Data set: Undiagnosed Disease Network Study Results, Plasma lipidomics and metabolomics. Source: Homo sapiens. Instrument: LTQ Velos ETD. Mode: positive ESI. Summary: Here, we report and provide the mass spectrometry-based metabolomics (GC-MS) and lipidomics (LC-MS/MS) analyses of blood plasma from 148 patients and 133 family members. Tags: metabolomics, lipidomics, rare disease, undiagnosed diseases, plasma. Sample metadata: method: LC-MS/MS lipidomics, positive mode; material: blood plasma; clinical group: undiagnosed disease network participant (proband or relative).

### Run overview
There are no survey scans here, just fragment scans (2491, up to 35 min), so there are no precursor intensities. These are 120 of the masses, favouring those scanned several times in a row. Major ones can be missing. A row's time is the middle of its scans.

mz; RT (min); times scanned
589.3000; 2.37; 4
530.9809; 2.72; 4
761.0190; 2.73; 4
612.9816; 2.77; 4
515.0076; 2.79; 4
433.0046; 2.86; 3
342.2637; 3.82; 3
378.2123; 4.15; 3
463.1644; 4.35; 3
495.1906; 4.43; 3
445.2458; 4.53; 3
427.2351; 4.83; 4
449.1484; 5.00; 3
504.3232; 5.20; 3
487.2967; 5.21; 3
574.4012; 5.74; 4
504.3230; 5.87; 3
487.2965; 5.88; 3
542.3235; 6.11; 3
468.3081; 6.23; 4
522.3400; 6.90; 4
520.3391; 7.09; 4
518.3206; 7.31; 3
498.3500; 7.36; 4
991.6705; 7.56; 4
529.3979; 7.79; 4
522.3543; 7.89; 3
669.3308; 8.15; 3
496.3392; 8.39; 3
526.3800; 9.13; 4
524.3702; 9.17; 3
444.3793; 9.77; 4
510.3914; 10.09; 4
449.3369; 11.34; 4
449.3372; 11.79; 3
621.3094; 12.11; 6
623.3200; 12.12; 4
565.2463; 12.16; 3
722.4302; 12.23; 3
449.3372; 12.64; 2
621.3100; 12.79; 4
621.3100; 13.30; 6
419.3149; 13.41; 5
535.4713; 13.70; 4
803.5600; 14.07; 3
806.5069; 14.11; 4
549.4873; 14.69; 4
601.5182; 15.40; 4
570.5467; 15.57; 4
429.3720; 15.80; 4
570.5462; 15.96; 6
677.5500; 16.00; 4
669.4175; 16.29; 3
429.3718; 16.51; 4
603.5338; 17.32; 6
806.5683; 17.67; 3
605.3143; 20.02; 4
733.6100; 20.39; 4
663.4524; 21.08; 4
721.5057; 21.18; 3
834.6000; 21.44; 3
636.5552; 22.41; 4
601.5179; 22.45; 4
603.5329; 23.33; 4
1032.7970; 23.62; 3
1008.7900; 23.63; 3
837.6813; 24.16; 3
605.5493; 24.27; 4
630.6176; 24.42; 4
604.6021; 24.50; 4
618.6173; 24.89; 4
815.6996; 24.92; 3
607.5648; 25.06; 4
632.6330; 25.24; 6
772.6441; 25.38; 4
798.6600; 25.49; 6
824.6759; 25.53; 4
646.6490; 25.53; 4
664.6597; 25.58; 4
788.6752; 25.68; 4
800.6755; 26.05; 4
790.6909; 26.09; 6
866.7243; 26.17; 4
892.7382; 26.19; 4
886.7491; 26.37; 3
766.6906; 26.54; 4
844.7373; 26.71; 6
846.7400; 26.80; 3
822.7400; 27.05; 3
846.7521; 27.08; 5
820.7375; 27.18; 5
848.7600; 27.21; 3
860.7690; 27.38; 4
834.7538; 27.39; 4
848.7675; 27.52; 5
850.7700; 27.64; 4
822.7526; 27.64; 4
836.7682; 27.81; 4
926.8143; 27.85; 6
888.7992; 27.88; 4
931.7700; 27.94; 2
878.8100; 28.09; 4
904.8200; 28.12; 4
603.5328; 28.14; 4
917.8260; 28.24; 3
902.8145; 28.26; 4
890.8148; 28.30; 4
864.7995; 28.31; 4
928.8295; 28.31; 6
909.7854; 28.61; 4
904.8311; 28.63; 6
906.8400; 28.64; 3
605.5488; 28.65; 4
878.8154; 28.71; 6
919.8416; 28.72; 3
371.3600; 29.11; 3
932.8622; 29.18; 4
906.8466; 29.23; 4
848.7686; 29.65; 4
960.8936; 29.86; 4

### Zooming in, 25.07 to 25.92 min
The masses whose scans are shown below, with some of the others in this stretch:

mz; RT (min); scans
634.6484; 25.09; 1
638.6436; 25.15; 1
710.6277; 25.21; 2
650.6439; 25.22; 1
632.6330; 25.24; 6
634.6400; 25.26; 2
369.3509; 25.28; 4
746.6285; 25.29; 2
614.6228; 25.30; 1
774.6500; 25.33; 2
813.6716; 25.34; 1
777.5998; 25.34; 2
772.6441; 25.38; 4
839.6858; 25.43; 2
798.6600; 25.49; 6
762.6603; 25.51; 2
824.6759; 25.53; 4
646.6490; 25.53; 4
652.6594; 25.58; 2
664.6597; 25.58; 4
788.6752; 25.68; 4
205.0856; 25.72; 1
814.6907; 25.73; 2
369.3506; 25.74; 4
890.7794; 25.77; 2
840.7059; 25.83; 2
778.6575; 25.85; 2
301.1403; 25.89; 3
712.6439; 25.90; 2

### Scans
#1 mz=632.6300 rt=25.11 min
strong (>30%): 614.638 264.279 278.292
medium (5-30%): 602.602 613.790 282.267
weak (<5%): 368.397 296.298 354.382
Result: Ion formula probably C42H82NO2+. This scan alone may not settle the call. Much of the strong signal is not assigned to this ion.

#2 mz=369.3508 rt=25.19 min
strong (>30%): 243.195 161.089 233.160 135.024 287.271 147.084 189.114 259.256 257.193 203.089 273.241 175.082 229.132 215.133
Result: The ion is C27H45+. This scan alone may not settle the call. Much of the strong signal is not assigned to this ion.

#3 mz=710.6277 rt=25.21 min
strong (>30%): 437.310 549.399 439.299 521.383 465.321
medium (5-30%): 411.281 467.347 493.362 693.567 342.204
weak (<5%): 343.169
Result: The ion is C43H84NO6+. This scan alone may not settle the call. Much of the strong signal is not assigned to this ion.

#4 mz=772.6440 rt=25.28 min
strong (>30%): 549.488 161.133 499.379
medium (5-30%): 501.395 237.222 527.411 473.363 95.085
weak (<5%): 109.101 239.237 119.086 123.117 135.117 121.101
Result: Ion formula probably C48H86NO6+.
Peaks: 95.085 C7H11+; 109.101 C8H13+; 161.133 C12H17+; 237.222 C16H29O+; 239.237 C16H31O+; 473.363 C30H49O4+; 499.379 C32H51O4+; 501.395 C32H53O4+; 527.411 C34H55O4+; 549.488 C35H65O4+

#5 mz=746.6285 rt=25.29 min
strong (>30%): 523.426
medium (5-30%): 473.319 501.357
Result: The ion is C46H84NO6+. This scan alone may not settle the call.

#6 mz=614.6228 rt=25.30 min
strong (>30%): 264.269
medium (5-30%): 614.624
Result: Likely the lipid Cer 42:1;O2 (C42H83NO3, [M+H-2H2O]+). (p = 0.88).
Peaks: 264.269 C18H34N+; 614.624 C42H80NO+ precursor

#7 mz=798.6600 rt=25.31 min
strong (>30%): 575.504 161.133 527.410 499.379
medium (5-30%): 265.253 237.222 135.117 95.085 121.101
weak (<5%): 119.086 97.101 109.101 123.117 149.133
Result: Ion formula probably C50H88NO6+.
Peaks: 95.085 C7H11+; 119.086 C9H11+; 121.101 C9H13+; 135.117 C10H15+; 161.133 C12H17+; 237.222 C16H29O+; 265.253 C18H33O+; 499.379 C32H51O4+; 527.410 C34H55O4+; 575.504 C37H67O4+

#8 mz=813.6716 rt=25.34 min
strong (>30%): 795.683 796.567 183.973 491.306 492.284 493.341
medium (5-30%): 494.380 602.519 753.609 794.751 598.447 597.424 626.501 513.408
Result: Ion formula probably C50H89N2O6+. Another ion of the same compound would help confirm this. Much of the strong signal is not assigned to this ion.

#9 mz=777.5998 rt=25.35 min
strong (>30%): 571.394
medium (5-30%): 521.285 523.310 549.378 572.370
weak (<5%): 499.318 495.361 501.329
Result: Ion formula probably C48H82NaO6+. Another ion of the same compound would help confirm this.

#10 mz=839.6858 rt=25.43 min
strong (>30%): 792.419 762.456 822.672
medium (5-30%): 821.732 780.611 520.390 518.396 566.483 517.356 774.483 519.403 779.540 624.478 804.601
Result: The ion is C52H91N2O6+. Another ion of the same compound would help confirm this. Much of the strong signal is not assigned to this ion.

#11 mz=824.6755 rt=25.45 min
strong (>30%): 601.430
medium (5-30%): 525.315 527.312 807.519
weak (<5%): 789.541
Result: The ion is C52H90NO6+. This scan alone may not settle the call.

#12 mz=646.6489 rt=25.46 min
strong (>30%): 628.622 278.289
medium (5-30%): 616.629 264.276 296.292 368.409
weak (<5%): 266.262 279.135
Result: The ion is C43H84NO2+. This scan alone may not settle the call. Much of the strong signal is not assigned to this ion.

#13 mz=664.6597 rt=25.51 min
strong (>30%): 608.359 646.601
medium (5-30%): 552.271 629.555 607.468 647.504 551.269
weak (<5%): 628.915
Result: The ion is C43H86NO3+. This scan alone may not settle the call. Much of the strong signal is not assigned to this ion.

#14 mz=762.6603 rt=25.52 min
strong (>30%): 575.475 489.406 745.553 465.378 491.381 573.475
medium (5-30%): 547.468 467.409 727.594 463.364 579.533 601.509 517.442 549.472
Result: Ion formula probably C47H88NO6+.

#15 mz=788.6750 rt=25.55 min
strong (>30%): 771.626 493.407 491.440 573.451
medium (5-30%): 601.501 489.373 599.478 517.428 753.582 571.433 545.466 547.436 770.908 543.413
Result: Ion formula probably C49H90NO6+. Much of the strong signal is not assigned to this ion.

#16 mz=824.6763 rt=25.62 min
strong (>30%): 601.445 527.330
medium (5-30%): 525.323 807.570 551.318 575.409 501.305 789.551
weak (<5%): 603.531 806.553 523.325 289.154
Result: The ion is C52H90NO6+. This scan alone may not settle the call.

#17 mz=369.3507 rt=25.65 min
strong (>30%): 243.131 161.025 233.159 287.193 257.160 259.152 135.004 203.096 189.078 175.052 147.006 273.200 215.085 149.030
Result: The ion is C27H45+. This scan alone may not settle the call. Much of the strong signal is not assigned to this ion.

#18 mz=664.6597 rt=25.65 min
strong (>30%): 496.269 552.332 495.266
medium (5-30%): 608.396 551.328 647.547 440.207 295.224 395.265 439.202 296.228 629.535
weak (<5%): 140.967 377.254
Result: Ion formula probably C43H86NO3+. Much of the strong signal is not assigned to this ion.

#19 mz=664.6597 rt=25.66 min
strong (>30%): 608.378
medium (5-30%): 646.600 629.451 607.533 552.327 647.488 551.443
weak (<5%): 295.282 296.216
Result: The ion is C43H86NO3+. This scan alone may not settle the call. Much of the strong signal is not assigned to this ion.

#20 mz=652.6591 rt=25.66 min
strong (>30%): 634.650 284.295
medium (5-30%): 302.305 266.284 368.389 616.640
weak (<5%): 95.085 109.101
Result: [M+H]+ of Cer 42:0;O2, C42H85NO3; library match, given at the level the spectrum supports. Class: ceramide.
Peaks: 95.085 C7H11+; 109.101 C8H13+; 266.284 C18H36N+; 284.295 C18H38NO+; 302.305 C18H40NO2+; 368.389 C24H50NO+; 616.640 C42H82NO+; 634.650 C42H84NO2+

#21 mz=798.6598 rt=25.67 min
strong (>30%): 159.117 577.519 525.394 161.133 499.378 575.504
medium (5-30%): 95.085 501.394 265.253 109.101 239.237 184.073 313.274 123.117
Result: Ion C50H88NO6+, likely [M+NH4]+ of C50H84O6; structure open. (p = 0.76). Class: Glycerolipids.
Peaks: 95.085 C7H11+; 109.101 C8H13+; 123.117 C9H15+; 159.117 C12H15+; 161.133 C12H17+; 239.237 C16H31O+; 265.253 C18H33O+; 313.274 C19H37O3+; 499.378 C32H51O4+; 501.394 C32H53O4+; 525.394 C34H53O4+; 575.504 C37H67O4+; 577.519 C37H69O4+

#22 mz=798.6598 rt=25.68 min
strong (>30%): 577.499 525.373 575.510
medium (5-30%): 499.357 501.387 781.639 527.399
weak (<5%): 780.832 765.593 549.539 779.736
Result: Ion formula probably C50H88NO6+. (p = 0.56).
Peaks: 577.499 C40H65O2+

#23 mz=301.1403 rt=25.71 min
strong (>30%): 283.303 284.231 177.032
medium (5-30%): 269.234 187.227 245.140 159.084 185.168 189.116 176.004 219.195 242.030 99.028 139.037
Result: Ion formula probably C16H22NaO4+. This scan alone may not settle the call.

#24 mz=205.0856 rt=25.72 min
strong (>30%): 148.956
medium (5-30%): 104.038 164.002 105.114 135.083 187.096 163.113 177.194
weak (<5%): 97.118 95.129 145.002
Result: The ion is C12H13O3+. This scan alone may not settle the call. Much of the strong signal is not assigned to this ion.

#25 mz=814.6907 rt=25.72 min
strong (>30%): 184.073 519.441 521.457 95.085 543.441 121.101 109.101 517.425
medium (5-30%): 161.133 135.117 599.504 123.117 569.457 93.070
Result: Level 3: TG 48:5 | C51H88O6 | [M+NH4]+.
Peaks: 93.070 C7H9+; 95.085 C7H11+; 109.101 C8H13+; 121.101 C9H13+; 123.117 C9H15+; 135.117 C10H15+; 161.133 C12H17+; 517.425 C33H57O4+; 519.441 C33H59O4+; 521.457 C33H61O4+; 543.441 C35H59O4+; 569.457 C37H61O4+; 599.504 C39H67O4+

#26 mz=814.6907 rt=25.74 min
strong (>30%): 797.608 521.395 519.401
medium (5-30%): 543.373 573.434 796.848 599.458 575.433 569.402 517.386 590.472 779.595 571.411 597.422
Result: Ion formula probably C51H92NO6+. Much of the strong signal is not assigned to this ion.

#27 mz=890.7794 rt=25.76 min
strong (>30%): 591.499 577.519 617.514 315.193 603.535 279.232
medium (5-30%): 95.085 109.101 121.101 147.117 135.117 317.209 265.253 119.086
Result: Ion formula probably C55H104NO7+.
Peaks: 95.085 C7H11+; 109.101 C8H13+; 119.086 C9H11+; 121.101 C9H13+; 135.117 C10H15+; 147.117 C11H15+; 265.253 C18H33O+; 279.232 C18H31O2+; 577.519 C37H69O4+; 591.499 C37H67O5+; 603.535 C39H71O4+; 617.514 C39H69O5+

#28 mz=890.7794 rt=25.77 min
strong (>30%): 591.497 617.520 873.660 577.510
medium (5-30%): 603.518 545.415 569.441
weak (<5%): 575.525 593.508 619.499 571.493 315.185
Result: The ion is C55H104NO7+.

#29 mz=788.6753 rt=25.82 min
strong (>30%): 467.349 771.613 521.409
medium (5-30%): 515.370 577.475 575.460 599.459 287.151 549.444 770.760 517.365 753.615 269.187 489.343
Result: Ion formula probably C49H90NO6+. This scan alone may not settle the call. Much of the strong signal is not assigned to this ion.

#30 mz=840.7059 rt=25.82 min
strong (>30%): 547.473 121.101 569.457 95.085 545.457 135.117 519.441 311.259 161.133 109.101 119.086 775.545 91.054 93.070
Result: Level 3: TG 50:6 | C53H90O6 | [M+NH4]+. Only the total of carbons and double bonds is known.
Peaks: 91.054 C7H7+; 93.070 C7H9+; 95.085 C7H11+; 109.101 C8H13+; 119.086 C9H11+; 121.101 C9H13+; 135.117 C10H15+; 161.133 C12H17+; 311.259 C19H35O3+; 519.441 C33H59O4+; 545.457 C35H61O4+; 547.473 C35H63O4+; 569.457 C37H61O4+

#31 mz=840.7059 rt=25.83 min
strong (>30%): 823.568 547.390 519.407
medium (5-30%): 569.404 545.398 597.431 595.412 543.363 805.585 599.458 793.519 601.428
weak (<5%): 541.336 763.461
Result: Ion formula probably C53H94NO6+. Much of the strong signal is not assigned to this ion.

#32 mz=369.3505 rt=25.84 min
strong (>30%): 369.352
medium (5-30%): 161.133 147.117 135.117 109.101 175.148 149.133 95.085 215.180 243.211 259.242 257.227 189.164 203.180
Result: The ion is C27H45+. (p = 1.00). Class: Steroids and steroid derivatives.
Peaks: 95.085 C7H11+; 109.101 C8H13+; 135.117 C10H15+; 147.117 C11H15+; 149.133 C11H17+; 161.133 C12H17+; 175.148 C13H19+; 189.164 C14H21+; 203.180 C15H23+; 215.180 C16H23+; 243.211 C18H27+; 257.227 C19H29+; 259.242 C19H31+; 369.352 C27H45+ precursor

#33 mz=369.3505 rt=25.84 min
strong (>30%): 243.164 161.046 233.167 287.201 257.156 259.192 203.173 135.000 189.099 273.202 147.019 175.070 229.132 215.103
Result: The ion is C27H45+. This scan alone may not settle the call. Much of the strong signal is not assigned to this ion.

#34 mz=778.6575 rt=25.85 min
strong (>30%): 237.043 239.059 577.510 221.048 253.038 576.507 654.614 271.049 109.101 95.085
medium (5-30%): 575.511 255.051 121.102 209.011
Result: Fragments with one fitting formula: 109.101 C8H13+, 95.085 C7H11+.

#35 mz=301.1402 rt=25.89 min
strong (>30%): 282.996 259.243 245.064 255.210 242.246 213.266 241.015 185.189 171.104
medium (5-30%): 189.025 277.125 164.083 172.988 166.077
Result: Ion formula probably C16H22NaO4+. This scan alone may not settle the call.

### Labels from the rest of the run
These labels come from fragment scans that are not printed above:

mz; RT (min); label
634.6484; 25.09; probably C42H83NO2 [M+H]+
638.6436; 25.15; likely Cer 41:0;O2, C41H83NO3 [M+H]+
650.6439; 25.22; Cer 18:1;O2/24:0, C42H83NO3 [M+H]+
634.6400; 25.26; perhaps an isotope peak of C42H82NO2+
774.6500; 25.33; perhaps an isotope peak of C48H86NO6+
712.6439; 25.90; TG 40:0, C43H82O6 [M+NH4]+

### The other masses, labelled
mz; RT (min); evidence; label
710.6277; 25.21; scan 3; probably C43H84NO6+ (the spectrum may be mixed)
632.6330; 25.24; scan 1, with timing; probably [M+H-H2O]+ of the molecule that gives 650.6439 (Cer 18:1;O2/24:0)
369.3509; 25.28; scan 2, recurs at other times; probably C27H45+ (the spectrum may be mixed) (perhaps background, or a peak's tail)
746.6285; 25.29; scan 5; probably C46H84NO6+
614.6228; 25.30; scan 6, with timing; probably [M+H-2H2O]+ of the molecule that gives 650.6439 (Cer 18:1;O2/24:0)
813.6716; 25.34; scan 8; tentatively C50H89N2O6+ (the spectrum may be mixed)
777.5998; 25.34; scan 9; tentatively C48H82NaO6+
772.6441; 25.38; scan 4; tentatively C48H86NO6+
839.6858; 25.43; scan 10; probably C52H91N2O6+ (the spectrum may be mixed)
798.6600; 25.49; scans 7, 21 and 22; probably C50H84O6 [M+NH4]+
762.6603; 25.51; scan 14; tentatively C47H88NO6+
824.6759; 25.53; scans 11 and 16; probably C52H90NO6+
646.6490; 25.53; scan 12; probably C43H84NO2+ (the spectrum may be mixed)
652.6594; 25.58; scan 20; putatively Cer 42:0;O2, C42H85NO3 [M+H]+
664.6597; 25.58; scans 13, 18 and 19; probably C43H86NO3+ (the spectrum may be mixed)
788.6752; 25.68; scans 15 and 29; tentatively C49H90NO6+ (the spectrum may be mixed)
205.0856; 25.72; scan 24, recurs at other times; probably C12H13O3+ (the spectrum may be mixed) (perhaps background, or a peak's tail)
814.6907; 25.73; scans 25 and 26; TG 48:5, C51H88O6 [M+NH4]+
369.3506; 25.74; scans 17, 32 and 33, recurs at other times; probably C27H45+ (the spectrum may be mixed) (perhaps background, or a peak's tail)
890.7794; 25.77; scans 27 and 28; tentatively C55H104NO7+
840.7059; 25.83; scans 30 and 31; TG 50:6, C53H90O6 [M+NH4]+
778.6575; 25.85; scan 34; no label
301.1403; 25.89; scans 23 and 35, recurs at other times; tentatively C16H22NaO4+ (perhaps background, or a peak's tail)

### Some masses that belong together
- At 25.22 min, 3 masses probably come from one molecule, Cer 18:1;O2/24:0 (C42H83NO3): 650.6439 [M+H]+, 632.6330 [M+H-H2O]+ and 614.6228 [M+H-2H2O]+.